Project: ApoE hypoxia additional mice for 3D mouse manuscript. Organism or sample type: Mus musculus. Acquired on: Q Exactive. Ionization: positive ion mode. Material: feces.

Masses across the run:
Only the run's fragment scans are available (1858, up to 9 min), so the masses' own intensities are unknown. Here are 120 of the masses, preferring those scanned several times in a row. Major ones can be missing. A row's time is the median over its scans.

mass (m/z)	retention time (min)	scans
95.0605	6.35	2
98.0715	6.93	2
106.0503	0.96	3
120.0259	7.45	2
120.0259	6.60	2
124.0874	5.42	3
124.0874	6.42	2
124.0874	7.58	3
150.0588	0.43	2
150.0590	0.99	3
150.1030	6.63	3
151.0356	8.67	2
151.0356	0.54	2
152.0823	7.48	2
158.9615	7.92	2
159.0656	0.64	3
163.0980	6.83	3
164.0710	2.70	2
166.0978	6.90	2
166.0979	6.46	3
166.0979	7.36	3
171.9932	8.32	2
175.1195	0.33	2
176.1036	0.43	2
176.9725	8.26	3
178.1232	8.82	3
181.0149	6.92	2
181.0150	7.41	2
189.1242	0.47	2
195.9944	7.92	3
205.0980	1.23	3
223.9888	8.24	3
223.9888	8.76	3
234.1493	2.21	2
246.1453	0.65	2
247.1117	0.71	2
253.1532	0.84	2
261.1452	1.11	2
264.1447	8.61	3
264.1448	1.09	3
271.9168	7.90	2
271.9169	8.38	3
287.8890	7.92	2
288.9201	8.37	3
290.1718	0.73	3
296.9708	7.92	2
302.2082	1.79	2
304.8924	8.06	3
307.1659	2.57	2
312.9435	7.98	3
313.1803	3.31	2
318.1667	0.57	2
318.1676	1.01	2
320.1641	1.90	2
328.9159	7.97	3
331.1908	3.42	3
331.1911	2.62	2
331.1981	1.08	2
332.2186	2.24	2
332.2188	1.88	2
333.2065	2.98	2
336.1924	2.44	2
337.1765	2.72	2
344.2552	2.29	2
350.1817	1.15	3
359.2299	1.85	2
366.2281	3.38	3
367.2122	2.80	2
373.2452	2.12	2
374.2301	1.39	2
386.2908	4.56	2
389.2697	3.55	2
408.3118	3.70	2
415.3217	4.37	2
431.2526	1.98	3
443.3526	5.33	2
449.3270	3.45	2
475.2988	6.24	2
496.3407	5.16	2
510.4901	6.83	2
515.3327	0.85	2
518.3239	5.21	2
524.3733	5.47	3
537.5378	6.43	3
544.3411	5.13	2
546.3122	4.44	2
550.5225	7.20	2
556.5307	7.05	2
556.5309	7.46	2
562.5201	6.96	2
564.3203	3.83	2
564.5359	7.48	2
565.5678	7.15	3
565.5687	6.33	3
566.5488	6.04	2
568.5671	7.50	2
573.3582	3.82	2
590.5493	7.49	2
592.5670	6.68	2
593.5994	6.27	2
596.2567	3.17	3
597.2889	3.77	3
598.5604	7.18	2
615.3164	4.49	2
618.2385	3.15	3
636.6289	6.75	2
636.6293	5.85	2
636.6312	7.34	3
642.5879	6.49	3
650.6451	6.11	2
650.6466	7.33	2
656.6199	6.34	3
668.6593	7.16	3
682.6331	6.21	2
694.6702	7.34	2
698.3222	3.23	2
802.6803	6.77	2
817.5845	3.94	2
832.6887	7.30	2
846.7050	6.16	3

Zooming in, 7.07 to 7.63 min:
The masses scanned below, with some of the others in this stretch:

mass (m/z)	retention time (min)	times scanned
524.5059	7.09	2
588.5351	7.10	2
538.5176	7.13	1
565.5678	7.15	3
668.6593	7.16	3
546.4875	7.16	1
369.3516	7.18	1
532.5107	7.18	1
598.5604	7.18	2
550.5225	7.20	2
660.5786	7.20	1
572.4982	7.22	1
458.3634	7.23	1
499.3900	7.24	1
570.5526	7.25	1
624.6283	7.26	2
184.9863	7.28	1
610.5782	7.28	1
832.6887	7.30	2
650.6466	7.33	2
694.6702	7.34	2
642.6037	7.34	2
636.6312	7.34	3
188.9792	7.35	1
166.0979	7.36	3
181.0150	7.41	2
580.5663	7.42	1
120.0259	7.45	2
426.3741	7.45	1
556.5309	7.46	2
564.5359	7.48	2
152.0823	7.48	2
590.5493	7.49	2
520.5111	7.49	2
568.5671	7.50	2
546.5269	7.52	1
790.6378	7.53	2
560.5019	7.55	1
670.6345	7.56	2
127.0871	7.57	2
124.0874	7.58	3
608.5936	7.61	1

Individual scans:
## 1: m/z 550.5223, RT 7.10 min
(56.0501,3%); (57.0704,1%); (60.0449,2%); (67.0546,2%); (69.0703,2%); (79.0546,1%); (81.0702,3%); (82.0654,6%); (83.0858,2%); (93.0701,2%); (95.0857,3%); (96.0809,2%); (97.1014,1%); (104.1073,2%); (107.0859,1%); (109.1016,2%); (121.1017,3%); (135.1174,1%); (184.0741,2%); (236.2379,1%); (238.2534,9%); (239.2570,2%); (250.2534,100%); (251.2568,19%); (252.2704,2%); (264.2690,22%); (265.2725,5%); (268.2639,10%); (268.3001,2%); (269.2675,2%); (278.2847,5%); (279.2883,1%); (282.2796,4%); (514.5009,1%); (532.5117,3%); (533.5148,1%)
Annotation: Ion C35H68NO3+, likely [M+H]+ of C35H67NO3; structure open. Likely class: Sphingolipids.
Peak assignments: m/z 82.0654 C5H8N+; m/z 238.2534 C16H32N+; m/z 250.2534 C17H32N+; m/z 264.2690 C18H34N+; m/z 268.2639 C17H34NO+; m/z 278.2847 C19H36N+; m/z 282.2796 C18H36NO+

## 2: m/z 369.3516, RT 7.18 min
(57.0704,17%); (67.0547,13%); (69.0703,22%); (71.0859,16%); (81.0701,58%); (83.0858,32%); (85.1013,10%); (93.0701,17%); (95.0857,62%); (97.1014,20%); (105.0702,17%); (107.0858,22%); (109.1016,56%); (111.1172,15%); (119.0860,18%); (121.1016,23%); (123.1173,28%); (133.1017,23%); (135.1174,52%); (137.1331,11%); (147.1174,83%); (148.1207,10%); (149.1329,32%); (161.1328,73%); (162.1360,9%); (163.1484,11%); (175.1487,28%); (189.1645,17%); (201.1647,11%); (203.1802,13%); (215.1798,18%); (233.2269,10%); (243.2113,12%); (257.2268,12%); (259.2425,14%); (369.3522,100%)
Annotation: Composition C27H45+; not identified further. Likely class: Steroids and steroid derivatives.
Peak assignments: m/z 57.0704 C4H9+; m/z 67.0547 C5H7+; m/z 69.0703 C5H9+; m/z 71.0859 C5H11+; m/z 81.0701 C6H9+; m/z 83.0858 C6H11+; m/z 85.1013 C6H13+; m/z 93.0701 C7H9+; m/z 95.0857 C7H11+; m/z 97.1014 C7H13+; m/z 105.0702 C8H9+; m/z 107.0858 C8H11+; m/z 109.1016 C8H13+; m/z 111.1172 C8H15+; m/z 119.0860 C9H11+; m/z 121.1016 C9H13+; m/z 123.1173 C9H15+; m/z 133.1017 C10H13+; m/z 135.1174 C10H15+; m/z 137.1331 C10H17+; m/z 147.1174 C11H15+; m/z 149.1329 C11H17+; m/z 161.1328 C12H17+; m/z 163.1484 C12H19+; m/z 175.1487 C13H19+; m/z 189.1645 C14H21+; m/z 201.1647 C15H21+; m/z 203.1802 C15H23+; m/z 215.1798 C16H23+; m/z 233.2269 C17H29+; m/z 243.2113 C18H27+; m/z 257.2268 C19H29+; m/z 259.2425 C19H31+; m/z 369.3522 C27H45+ precursor

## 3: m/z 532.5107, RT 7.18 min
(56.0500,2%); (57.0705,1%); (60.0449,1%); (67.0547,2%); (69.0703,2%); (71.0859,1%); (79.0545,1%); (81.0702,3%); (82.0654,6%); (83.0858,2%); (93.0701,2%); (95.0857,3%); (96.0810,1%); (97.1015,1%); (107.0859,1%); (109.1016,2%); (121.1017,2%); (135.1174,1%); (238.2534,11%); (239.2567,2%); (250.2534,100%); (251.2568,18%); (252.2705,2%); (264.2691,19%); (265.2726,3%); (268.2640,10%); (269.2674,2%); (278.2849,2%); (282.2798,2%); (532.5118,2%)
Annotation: Appears at about the same time as scan 1, and together they fit one molecule, C35H67NO3, as [M+H]+ there and [M+H-H2O]+ here. The ion is then C35H66NO2+.
Peak assignments: m/z 82.0654 C5H8N+; m/z 238.2534 C16H32N+; m/z 250.2534 C17H32N+; m/z 264.2691 C18H34N+; m/z 268.2640 C17H34NO+; m/z 532.5118 C35H66NO2+ precursor

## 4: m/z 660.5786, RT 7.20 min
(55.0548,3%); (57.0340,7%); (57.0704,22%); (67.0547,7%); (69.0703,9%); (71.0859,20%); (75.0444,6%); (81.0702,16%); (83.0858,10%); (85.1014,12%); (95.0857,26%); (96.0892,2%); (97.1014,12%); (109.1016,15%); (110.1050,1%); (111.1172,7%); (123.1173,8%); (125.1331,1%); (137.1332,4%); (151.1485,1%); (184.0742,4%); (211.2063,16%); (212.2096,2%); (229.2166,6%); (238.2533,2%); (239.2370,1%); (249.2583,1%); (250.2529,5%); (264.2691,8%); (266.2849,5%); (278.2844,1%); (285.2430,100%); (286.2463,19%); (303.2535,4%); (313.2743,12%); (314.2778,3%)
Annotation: Ion C38H78NO7+, likely [M+NH4]+ of C38H74O7; structure open. Likely class: Glycerolipids.
Peak assignments: m/z 57.0340 C3H5O+; m/z 57.0704 C4H9+; m/z 67.0547 C5H7+; m/z 69.0703 C5H9+; m/z 71.0859 C5H11+; m/z 75.0444 C3H7O2+; m/z 81.0702 C6H9+; m/z 83.0858 C6H11+; m/z 85.1014 C6H13+; m/z 95.0857 C7H11+; m/z 97.1014 C7H13+; m/z 109.1016 C8H13+; m/z 111.1172 C8H15+; m/z 123.1173 C9H15+; m/z 137.1332 C10H17+; m/z 211.2063 C14H27O+; m/z 229.2166 C14H29O2+; m/z 250.2529 C17H32N+; m/z 264.2691 C18H34N+; m/z 266.2849 C18H36N+; m/z 285.2430 C17H33O3+; m/z 313.2743 C19H37O3+

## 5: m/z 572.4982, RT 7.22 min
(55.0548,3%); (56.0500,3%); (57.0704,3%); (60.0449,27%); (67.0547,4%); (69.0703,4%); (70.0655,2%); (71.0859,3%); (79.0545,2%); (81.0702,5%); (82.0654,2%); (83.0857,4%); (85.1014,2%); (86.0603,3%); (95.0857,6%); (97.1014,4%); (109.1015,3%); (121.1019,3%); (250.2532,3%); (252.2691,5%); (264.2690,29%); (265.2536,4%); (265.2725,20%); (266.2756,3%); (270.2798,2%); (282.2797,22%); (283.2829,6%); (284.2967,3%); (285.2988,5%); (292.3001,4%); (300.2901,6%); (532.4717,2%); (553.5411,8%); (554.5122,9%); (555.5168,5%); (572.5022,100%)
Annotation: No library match. No confident formula. Low-mass fragments fit 121.1019 C9H13+, 109.1015 C8H13+, 97.1014 C7H13+, 95.0857 C7H11+, 86.0603 C4H8NO+, 85.1014 C6H13+, 83.0857 C6H11+, 82.0654 C5H8N+, 81.0702 C6H9+, 79.0545 C6H7+, 71.0859 C5H11+, 70.0655 C4H8N+, 69.0703 C5H9+, 67.0547 C5H7+, 60.0449 C2H6NO+, 57.0704 C4H9+, 56.0500 C3H6N+, 55.0548 C4H7+.

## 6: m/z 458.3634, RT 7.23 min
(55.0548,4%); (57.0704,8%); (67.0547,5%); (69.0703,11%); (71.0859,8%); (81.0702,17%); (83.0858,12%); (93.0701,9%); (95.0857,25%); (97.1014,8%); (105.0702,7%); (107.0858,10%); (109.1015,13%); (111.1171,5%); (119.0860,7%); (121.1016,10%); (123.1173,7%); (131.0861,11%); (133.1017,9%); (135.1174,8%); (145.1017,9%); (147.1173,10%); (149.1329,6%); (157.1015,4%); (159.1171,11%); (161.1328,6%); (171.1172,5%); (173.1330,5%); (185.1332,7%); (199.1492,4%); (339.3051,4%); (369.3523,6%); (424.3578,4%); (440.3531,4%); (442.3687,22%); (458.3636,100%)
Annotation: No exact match. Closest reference: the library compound, CC(C)CCCC(C)C1CCC2C3CC=C4CC(NC(CO)C(=O)O)CCC4(C)C3CCC12C ([M+H]+ 474.3942), shifted by -16.0313 (-CH4). Likely C29H47NO3, observed as [M+H]+. The formula is firmer than the structure.
Peak assignments: m/z 55.0548 C4H7+; m/z 67.0547 C5H7+; m/z 69.0703 C5H9+; m/z 71.0859 C5H11+; m/z 81.0702 C6H9+; m/z 83.0858 C6H11+; m/z 93.0701 C7H9+; m/z 95.0857 C7H11+; m/z 97.1014 C7H13+; m/z 105.0702 C8H9+; m/z 107.0858 C8H11+; m/z 109.1015 C8H13+; m/z 111.1171 C8H15+; m/z 119.0860 C9H11+; m/z 121.1016 C9H13+; m/z 123.1173 C9H15+; m/z 131.0861 C10H11+; m/z 133.1017 C10H13+; m/z 135.1174 C10H15+; m/z 145.1017 C11H13+; m/z 147.1173 C11H15+; m/z 149.1329 C11H17+; m/z 157.1015 C12H13+; m/z 159.1171 C12H15+; m/z 161.1328 C12H17+; m/z 171.1172 C13H15+; m/z 173.1330 C13H17+; m/z 185.1332 C14H17+; m/z 199.1492 C15H19+; m/z 369.3523 C27H45+ (C2H3NO3 lost); m/z 458.3636 C29H48NO3+ precursor

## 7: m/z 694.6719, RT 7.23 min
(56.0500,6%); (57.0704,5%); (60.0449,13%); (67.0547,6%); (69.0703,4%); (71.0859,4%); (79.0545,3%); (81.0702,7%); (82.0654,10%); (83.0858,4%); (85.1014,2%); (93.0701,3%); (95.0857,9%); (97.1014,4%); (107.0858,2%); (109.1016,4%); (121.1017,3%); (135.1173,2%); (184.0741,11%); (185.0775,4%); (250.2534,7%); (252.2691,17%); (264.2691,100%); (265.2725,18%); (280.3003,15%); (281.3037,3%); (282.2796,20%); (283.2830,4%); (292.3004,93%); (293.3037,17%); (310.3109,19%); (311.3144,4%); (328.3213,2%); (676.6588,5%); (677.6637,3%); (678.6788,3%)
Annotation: Ion C44H88NO4+, likely [M+H]+ of C44H87NO4; structure open. Likely class: Sphingolipids.
Peak assignments: m/z 56.0500 C3H6N+; m/z 57.0704 C4H9+; m/z 60.0449 C2H6NO+; m/z 67.0547 C5H7+; m/z 69.0703 C5H9+; m/z 81.0702 C6H9+; m/z 82.0654 C5H8N+; m/z 95.0857 C7H11+; m/z 97.1014 C7H13+; m/z 109.1016 C8H13+; m/z 250.2534 C17H32N+; m/z 252.2691 C17H34N+; m/z 264.2691 C18H34N+; m/z 280.3003 C19H38N+; m/z 282.2796 C18H36NO+; m/z 292.3004 C20H38N+; m/z 310.3109 C20H40NO+

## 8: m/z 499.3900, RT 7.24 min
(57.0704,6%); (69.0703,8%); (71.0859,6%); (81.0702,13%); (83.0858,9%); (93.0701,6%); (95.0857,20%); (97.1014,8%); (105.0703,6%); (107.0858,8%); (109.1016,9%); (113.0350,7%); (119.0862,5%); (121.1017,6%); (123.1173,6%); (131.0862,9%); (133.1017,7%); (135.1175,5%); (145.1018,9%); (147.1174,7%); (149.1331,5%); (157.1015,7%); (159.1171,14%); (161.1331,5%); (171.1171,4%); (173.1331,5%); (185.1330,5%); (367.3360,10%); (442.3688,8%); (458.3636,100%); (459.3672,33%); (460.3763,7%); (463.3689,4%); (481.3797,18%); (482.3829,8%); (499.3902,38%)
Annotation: Composition C31H51N2O3+; not identified further. Another ion of the same compound would help confirm this.
Peak assignments: m/z 57.0704 C4H9+; m/z 69.0703 C5H9+; m/z 71.0859 C5H11+; m/z 81.0702 C6H9+; m/z 83.0858 C6H11+; m/z 93.0701 C7H9+; m/z 95.0857 C7H11+; m/z 97.1014 C7H13+; m/z 105.0703 C8H9+; m/z 107.0858 C8H11+; m/z 109.1016 C8H13+; m/z 113.0350 C4H5N2O2+; m/z 119.0862 C9H11+; m/z 121.1017 C9H13+; m/z 123.1173 C9H15+; m/z 131.0862 C10H11+; m/z 133.1017 C10H13+; m/z 135.1175 C10H15+; m/z 145.1018 C11H13+; m/z 147.1174 C11H15+; m/z 149.1331 C11H17+; m/z 157.1015 C12H13+; m/z 159.1171 C12H15+; m/z 161.1331 C12H17+; m/z 171.1171 C13H15+; m/z 173.1331 C13H17+; m/z 185.1330 C14H17+; m/z 367.3360 C27H43+; m/z 442.3688 C29H48NO2+ (C2H3NO lost); m/z 458.3636 C29H48NO3+ (C2H3N lost); m/z 481.3797 C31H49N2O2+ (H2O lost); m/z 499.3902 C31H51N2O3+ precursor

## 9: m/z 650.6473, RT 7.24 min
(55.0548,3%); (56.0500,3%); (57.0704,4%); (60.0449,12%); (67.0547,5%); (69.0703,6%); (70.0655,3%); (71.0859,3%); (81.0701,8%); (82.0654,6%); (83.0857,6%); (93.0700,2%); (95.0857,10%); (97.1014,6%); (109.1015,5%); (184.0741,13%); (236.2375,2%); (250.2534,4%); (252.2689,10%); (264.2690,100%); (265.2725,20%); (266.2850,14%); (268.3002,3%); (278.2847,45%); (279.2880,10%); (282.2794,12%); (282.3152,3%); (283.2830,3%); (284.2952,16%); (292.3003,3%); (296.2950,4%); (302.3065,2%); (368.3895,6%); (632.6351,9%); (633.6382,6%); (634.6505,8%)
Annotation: ceramide; Cer 42:1;O2; C42H83NO3; [M+H]+. Sum composition; the individual chains are not resolved.
Peak assignments: m/z 57.0704 C4H9+; m/z 60.0449 C2H6NO+; m/z 67.0547 C5H7+; m/z 69.0703 C5H9+; m/z 81.0701 C6H9+; m/z 82.0654 C5H8N+; m/z 83.0857 C6H11+; m/z 95.0857 C7H11+; m/z 97.1014 C7H13+; m/z 109.1015 C8H13+; m/z 250.2534 C17H32N+; m/z 252.2689 C17H34N+; m/z 264.2690 C18H34N+; m/z 266.2850 C18H36N+; m/z 278.2847 C19H36N+; m/z 282.2794 C18H36NO+; m/z 284.2952 C18H38NO+; m/z 296.2950 C19H38NO+; m/z 368.3895 C24H50NO+; m/z 632.6351 C42H82NO2+ (H2O lost)

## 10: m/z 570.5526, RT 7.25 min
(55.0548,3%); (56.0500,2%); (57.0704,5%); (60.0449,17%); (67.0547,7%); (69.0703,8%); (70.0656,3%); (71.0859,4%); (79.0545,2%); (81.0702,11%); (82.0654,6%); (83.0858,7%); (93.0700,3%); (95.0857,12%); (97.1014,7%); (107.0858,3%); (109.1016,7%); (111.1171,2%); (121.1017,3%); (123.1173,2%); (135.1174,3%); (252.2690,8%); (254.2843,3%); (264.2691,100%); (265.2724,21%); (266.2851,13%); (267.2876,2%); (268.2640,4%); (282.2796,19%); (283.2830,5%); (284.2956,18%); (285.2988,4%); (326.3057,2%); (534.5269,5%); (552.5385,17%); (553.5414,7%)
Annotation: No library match. No confident formula. Low-mass fragments fit 109.1016 C8H13+, 97.1014 C7H13+, 95.0857 C7H11+, 83.0858 C6H11+, 82.0654 C5H8N+, 81.0702 C6H9+, 69.0703 C5H9+, 67.0547 C5H7+, 60.0449 C2H6NO+.

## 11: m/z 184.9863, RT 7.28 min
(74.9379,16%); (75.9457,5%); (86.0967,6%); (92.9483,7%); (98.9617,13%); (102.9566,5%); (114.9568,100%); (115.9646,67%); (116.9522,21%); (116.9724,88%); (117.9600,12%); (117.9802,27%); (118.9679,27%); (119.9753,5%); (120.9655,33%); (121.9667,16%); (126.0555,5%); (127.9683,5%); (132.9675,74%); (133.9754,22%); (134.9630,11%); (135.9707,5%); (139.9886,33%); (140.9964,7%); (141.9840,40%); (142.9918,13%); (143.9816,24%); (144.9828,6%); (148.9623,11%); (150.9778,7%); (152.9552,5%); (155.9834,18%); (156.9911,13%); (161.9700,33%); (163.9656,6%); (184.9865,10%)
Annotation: Reads as inorganic or metal-containing ion.

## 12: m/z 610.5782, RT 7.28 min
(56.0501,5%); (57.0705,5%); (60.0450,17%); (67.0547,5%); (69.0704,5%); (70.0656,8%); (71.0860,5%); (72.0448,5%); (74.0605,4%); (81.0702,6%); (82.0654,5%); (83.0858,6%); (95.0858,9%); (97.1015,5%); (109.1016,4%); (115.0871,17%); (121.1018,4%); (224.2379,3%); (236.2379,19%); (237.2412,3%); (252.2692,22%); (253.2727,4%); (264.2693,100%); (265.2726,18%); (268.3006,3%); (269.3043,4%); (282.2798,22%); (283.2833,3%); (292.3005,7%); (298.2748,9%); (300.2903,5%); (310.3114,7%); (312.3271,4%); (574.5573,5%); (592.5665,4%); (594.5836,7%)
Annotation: Ion C38H76NO4+, likely [M+H]+ of C38H75NO4; structure open. Likely class: Sphingolipids.
Peak assignments: m/z 56.0501 C3H6N+; m/z 57.0705 C4H9+; m/z 60.0450 C2H6NO+; m/z 67.0547 C5H7+; m/z 69.0704 C5H9+; m/z 70.0656 C4H8N+; m/z 71.0860 C5H11+; m/z 72.0448 C3H6NO+; m/z 81.0702 C6H9+; m/z 82.0654 C5H8N+; m/z 83.0858 C6H11+; m/z 95.0858 C7H11+; m/z 97.1015 C7H13+; m/z 109.1016 C8H13+; m/z 236.2379 C16H30N+; m/z 252.2692 C17H34N+; m/z 264.2693 C18H34N+; m/z 282.2798 C18H36NO+; m/z 292.3005 C20H38N+; m/z 298.2748 C18H36NO2+; m/z 300.2903 C18H38NO2+; m/z 310.3114 C20H40NO+; m/z 312.3271 C20H42NO+; m/z 574.5573 C38H72NO2+ (2 H2O lost)

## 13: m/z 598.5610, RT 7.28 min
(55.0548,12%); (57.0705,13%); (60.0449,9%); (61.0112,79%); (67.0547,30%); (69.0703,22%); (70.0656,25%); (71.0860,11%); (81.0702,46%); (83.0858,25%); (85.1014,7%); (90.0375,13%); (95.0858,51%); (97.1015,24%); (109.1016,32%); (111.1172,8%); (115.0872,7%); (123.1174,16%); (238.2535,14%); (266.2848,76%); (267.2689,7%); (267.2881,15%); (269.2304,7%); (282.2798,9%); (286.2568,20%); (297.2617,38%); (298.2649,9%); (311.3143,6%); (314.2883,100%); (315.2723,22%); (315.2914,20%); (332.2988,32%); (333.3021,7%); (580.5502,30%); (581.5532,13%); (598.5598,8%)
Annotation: Best ion formula, uncertain: C37H76NO2S+.
Peak assignments: m/z 55.0548 C4H7+; m/z 57.0705 C4H9+; m/z 60.0449 C2H6NO+; m/z 61.0112 C2H5S+; m/z 67.0547 C5H7+; m/z 69.0703 C5H9+; m/z 70.0656 C4H8N+; m/z 71.0860 C5H11+; m/z 81.0702 C6H9+; m/z 83.0858 C6H11+; m/z 85.1014 C6H13+; m/z 90.0375 C3H8NS+; m/z 95.0858 C7H11+; m/z 97.1015 C7H13+; m/z 109.1016 C8H13+; m/z 111.1172 C8H15+; m/z 123.1174 C9H15+; m/z 238.2535 C16H32N+; m/z 266.2848 C18H36N+; m/z 267.2689 C18H35O+; m/z 269.2304 C17H33S+; m/z 282.2798 C18H36NO+; m/z 286.2568 C17H36NS+; m/z 297.2617 C19H37S+; m/z 314.2883 C19H40NS+; m/z 315.2723 C19H39OS+; m/z 332.2988 C19H42NOS+; m/z 580.5502 C37H74NOS+ (H2O lost); m/z 598.5598 C37H76NO2S+ precursor

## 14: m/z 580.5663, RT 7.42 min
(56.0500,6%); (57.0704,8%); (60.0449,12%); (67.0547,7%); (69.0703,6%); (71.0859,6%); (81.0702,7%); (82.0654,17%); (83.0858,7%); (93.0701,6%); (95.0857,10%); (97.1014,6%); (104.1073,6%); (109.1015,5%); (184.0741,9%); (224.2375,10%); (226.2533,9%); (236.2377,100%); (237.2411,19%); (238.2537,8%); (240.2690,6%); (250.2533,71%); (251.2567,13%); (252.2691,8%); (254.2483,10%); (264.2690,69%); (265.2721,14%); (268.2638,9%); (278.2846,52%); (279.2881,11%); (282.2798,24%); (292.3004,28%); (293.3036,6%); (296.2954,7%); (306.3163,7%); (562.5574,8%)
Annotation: Lipid: Cer 37:1;O2 (C37H73NO3, [M+H]+).
Peak assignments: m/z 56.0500 C3H6N+; m/z 57.0704 C4H9+; m/z 60.0449 C2H6NO+; m/z 67.0547 C5H7+; m/z 69.0703 C5H9+; m/z 71.0859 C5H11+; m/z 81.0702 C6H9+; m/z 82.0654 C5H8N+; m/z 83.0858 C6H11+; m/z 93.0701 C7H9+; m/z 95.0857 C7H11+; m/z 97.1014 C7H13+; m/z 109.1015 C8H13+; m/z 224.2375 C15H30N+; m/z 226.2533 C15H32N+; m/z 236.2377 C16H30N+; m/z 238.2537 C16H32N+; m/z 240.2690 C16H34N+; m/z 250.2533 C17H32N+; m/z 252.2691 C17H34N+; m/z 254.2483 C16H32NO+; m/z 264.2690 C18H34N+; m/z 268.2638 C17H34NO+; m/z 278.2846 C19H36N+; m/z 282.2798 C18H36NO+; m/z 292.3004 C20H38N+; m/z 296.2954 C19H38NO+; m/z 306.3163 C21H40N+; m/z 562.5574 C37H72NO2+ (H2O lost)

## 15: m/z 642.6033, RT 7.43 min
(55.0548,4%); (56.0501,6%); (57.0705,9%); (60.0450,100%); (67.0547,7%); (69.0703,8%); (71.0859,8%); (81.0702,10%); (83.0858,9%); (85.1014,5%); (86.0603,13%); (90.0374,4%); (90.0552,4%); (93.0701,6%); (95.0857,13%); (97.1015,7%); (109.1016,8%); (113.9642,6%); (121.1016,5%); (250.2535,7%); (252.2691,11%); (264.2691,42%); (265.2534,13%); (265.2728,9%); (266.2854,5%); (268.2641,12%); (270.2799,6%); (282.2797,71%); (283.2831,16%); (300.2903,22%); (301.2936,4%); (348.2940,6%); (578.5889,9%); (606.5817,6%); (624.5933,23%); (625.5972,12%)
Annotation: Composition C39H80NO5+; not identified further. Likely class: Sphingolipids.
Peak assignments: m/z 55.0548 C4H7+; m/z 56.0501 C3H6N+; m/z 57.0705 C4H9+; m/z 60.0450 C2H6NO+; m/z 67.0547 C5H7+; m/z 69.0703 C5H9+; m/z 71.0859 C5H11+; m/z 81.0702 C6H9+; m/z 83.0858 C6H11+; m/z 85.1014 C6H13+; m/z 86.0603 C4H8NO+; m/z 90.0552 C3H8NO2+; m/z 93.0701 C7H9+; m/z 95.0857 C7H11+; m/z 97.1015 C7H13+; m/z 109.1016 C8H13+; m/z 121.1016 C9H13+; m/z 250.2535 C17H32N+; m/z 252.2691 C17H34N+; m/z 264.2691 C18H34N+; m/z 265.2534 C18H33O+; m/z 266.2854 C18H36N+; m/z 268.2641 C17H34NO+; m/z 270.2799 C17H36NO+; m/z 282.2797 C18H36NO+; m/z 300.2903 C18H38NO2+; m/z 578.5889 C38H76NO2+ (CH2O2 + H2O lost); m/z 606.5817 C39H76NO3+ (2 H2O lost); m/z 624.5933 C39H78NO4+ (H2O lost)

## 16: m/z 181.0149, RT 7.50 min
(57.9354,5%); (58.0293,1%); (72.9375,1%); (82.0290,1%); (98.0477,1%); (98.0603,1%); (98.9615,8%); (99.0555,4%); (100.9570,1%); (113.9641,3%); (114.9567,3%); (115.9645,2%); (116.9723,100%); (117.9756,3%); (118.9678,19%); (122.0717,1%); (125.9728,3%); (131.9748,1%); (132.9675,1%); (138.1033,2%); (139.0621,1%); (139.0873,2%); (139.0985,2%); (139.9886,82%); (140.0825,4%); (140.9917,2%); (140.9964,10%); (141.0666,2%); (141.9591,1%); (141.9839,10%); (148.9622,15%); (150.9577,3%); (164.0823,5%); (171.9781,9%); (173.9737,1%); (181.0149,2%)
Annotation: Reads as inorganic or metal-containing ion.

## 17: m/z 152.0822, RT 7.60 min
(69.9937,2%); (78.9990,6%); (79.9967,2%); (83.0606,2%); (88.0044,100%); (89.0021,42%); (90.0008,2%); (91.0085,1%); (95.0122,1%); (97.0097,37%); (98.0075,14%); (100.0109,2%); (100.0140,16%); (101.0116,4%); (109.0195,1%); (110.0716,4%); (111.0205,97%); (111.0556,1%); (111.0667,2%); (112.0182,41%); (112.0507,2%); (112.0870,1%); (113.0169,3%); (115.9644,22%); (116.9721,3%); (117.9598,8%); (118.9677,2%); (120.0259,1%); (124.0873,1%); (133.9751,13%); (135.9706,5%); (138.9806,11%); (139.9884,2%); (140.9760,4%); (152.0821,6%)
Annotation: Composition C7H10N3O+; not identified further. A better scan would help confirm this. Some main peaks are unassigned, so the spectrum may be mixed.

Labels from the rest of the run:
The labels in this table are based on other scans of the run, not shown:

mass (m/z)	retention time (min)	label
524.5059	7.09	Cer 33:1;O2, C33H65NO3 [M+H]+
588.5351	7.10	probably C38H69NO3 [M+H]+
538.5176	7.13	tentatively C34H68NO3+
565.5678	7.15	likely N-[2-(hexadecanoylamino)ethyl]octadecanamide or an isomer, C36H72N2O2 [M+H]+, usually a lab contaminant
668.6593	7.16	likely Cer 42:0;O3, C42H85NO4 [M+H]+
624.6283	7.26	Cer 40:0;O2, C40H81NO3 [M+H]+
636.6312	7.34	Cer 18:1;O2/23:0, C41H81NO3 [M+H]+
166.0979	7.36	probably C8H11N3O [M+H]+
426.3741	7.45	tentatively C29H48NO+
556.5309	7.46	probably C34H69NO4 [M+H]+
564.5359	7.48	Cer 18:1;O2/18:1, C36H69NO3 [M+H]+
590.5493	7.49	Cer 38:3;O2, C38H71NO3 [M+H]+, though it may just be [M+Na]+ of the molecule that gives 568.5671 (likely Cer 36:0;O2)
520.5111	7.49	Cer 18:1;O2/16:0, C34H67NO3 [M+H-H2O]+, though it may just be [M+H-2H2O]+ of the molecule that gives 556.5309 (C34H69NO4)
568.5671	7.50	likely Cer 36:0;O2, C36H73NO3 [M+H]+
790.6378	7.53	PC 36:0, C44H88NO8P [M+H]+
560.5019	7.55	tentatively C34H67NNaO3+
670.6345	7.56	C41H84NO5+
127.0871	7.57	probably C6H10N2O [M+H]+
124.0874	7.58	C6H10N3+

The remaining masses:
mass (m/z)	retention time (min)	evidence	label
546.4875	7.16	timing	probably [M+Na]+ of the molecule that gives 524.5059 (Cer 33:1;O2)
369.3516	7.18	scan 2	C27H45+
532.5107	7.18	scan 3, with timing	probably [M+H-H2O]+ of the molecule that gives 550.5225 (C35H67NO3)
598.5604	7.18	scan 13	tentatively C37H76NO2S+
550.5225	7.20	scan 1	probably C35H67NO3 [M+H]+
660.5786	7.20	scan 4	probably C38H74O7 [M+NH4]+
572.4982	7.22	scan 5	not assigned
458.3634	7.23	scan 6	probably C29H47NO3 [M+H]+
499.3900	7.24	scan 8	probably C31H51N2O3+
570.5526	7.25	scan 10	not assigned
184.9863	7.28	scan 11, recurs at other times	probably an inorganic or metal-containing ion (perhaps background, or a peak's tail)
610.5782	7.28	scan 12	probably C38H75NO4 [M+H]+
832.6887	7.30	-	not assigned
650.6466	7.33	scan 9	Cer 42:1;O2, C42H83NO3 [M+H]+
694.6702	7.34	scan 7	probably C44H87NO4 [M+H]+
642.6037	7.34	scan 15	C39H80NO5+
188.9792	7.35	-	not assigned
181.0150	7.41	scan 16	probably an inorganic or metal-containing ion
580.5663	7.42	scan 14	Cer 37:1;O2, C37H73NO3 [M+H]+
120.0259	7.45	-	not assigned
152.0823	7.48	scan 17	probably C7H10N3O+ (the spectrum may be mixed)
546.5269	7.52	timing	probably [M+H-H2O]+ of the molecule that gives 564.5359 (Cer 18:1;O2/18:1)
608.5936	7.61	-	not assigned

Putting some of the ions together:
- At 7.09 min, 2 masses probably come from one molecule, Cer 33:1;O2 (C33H65NO3): 524.5059 [M+H]+ and 546.4875 [M+Na]+.
- At 7.20 min, 2 masses probably come from one molecule, C35H67NO3: 550.5225 [M+H]+ and 532.5107 [M+H-H2O]+.
- At 7.48 min, 2 masses probably come from one molecule, Cer 18:1;O2/18:1 (C36H69NO3): 564.5359 [M+H]+ and 546.5269 [M+H-H2O]+.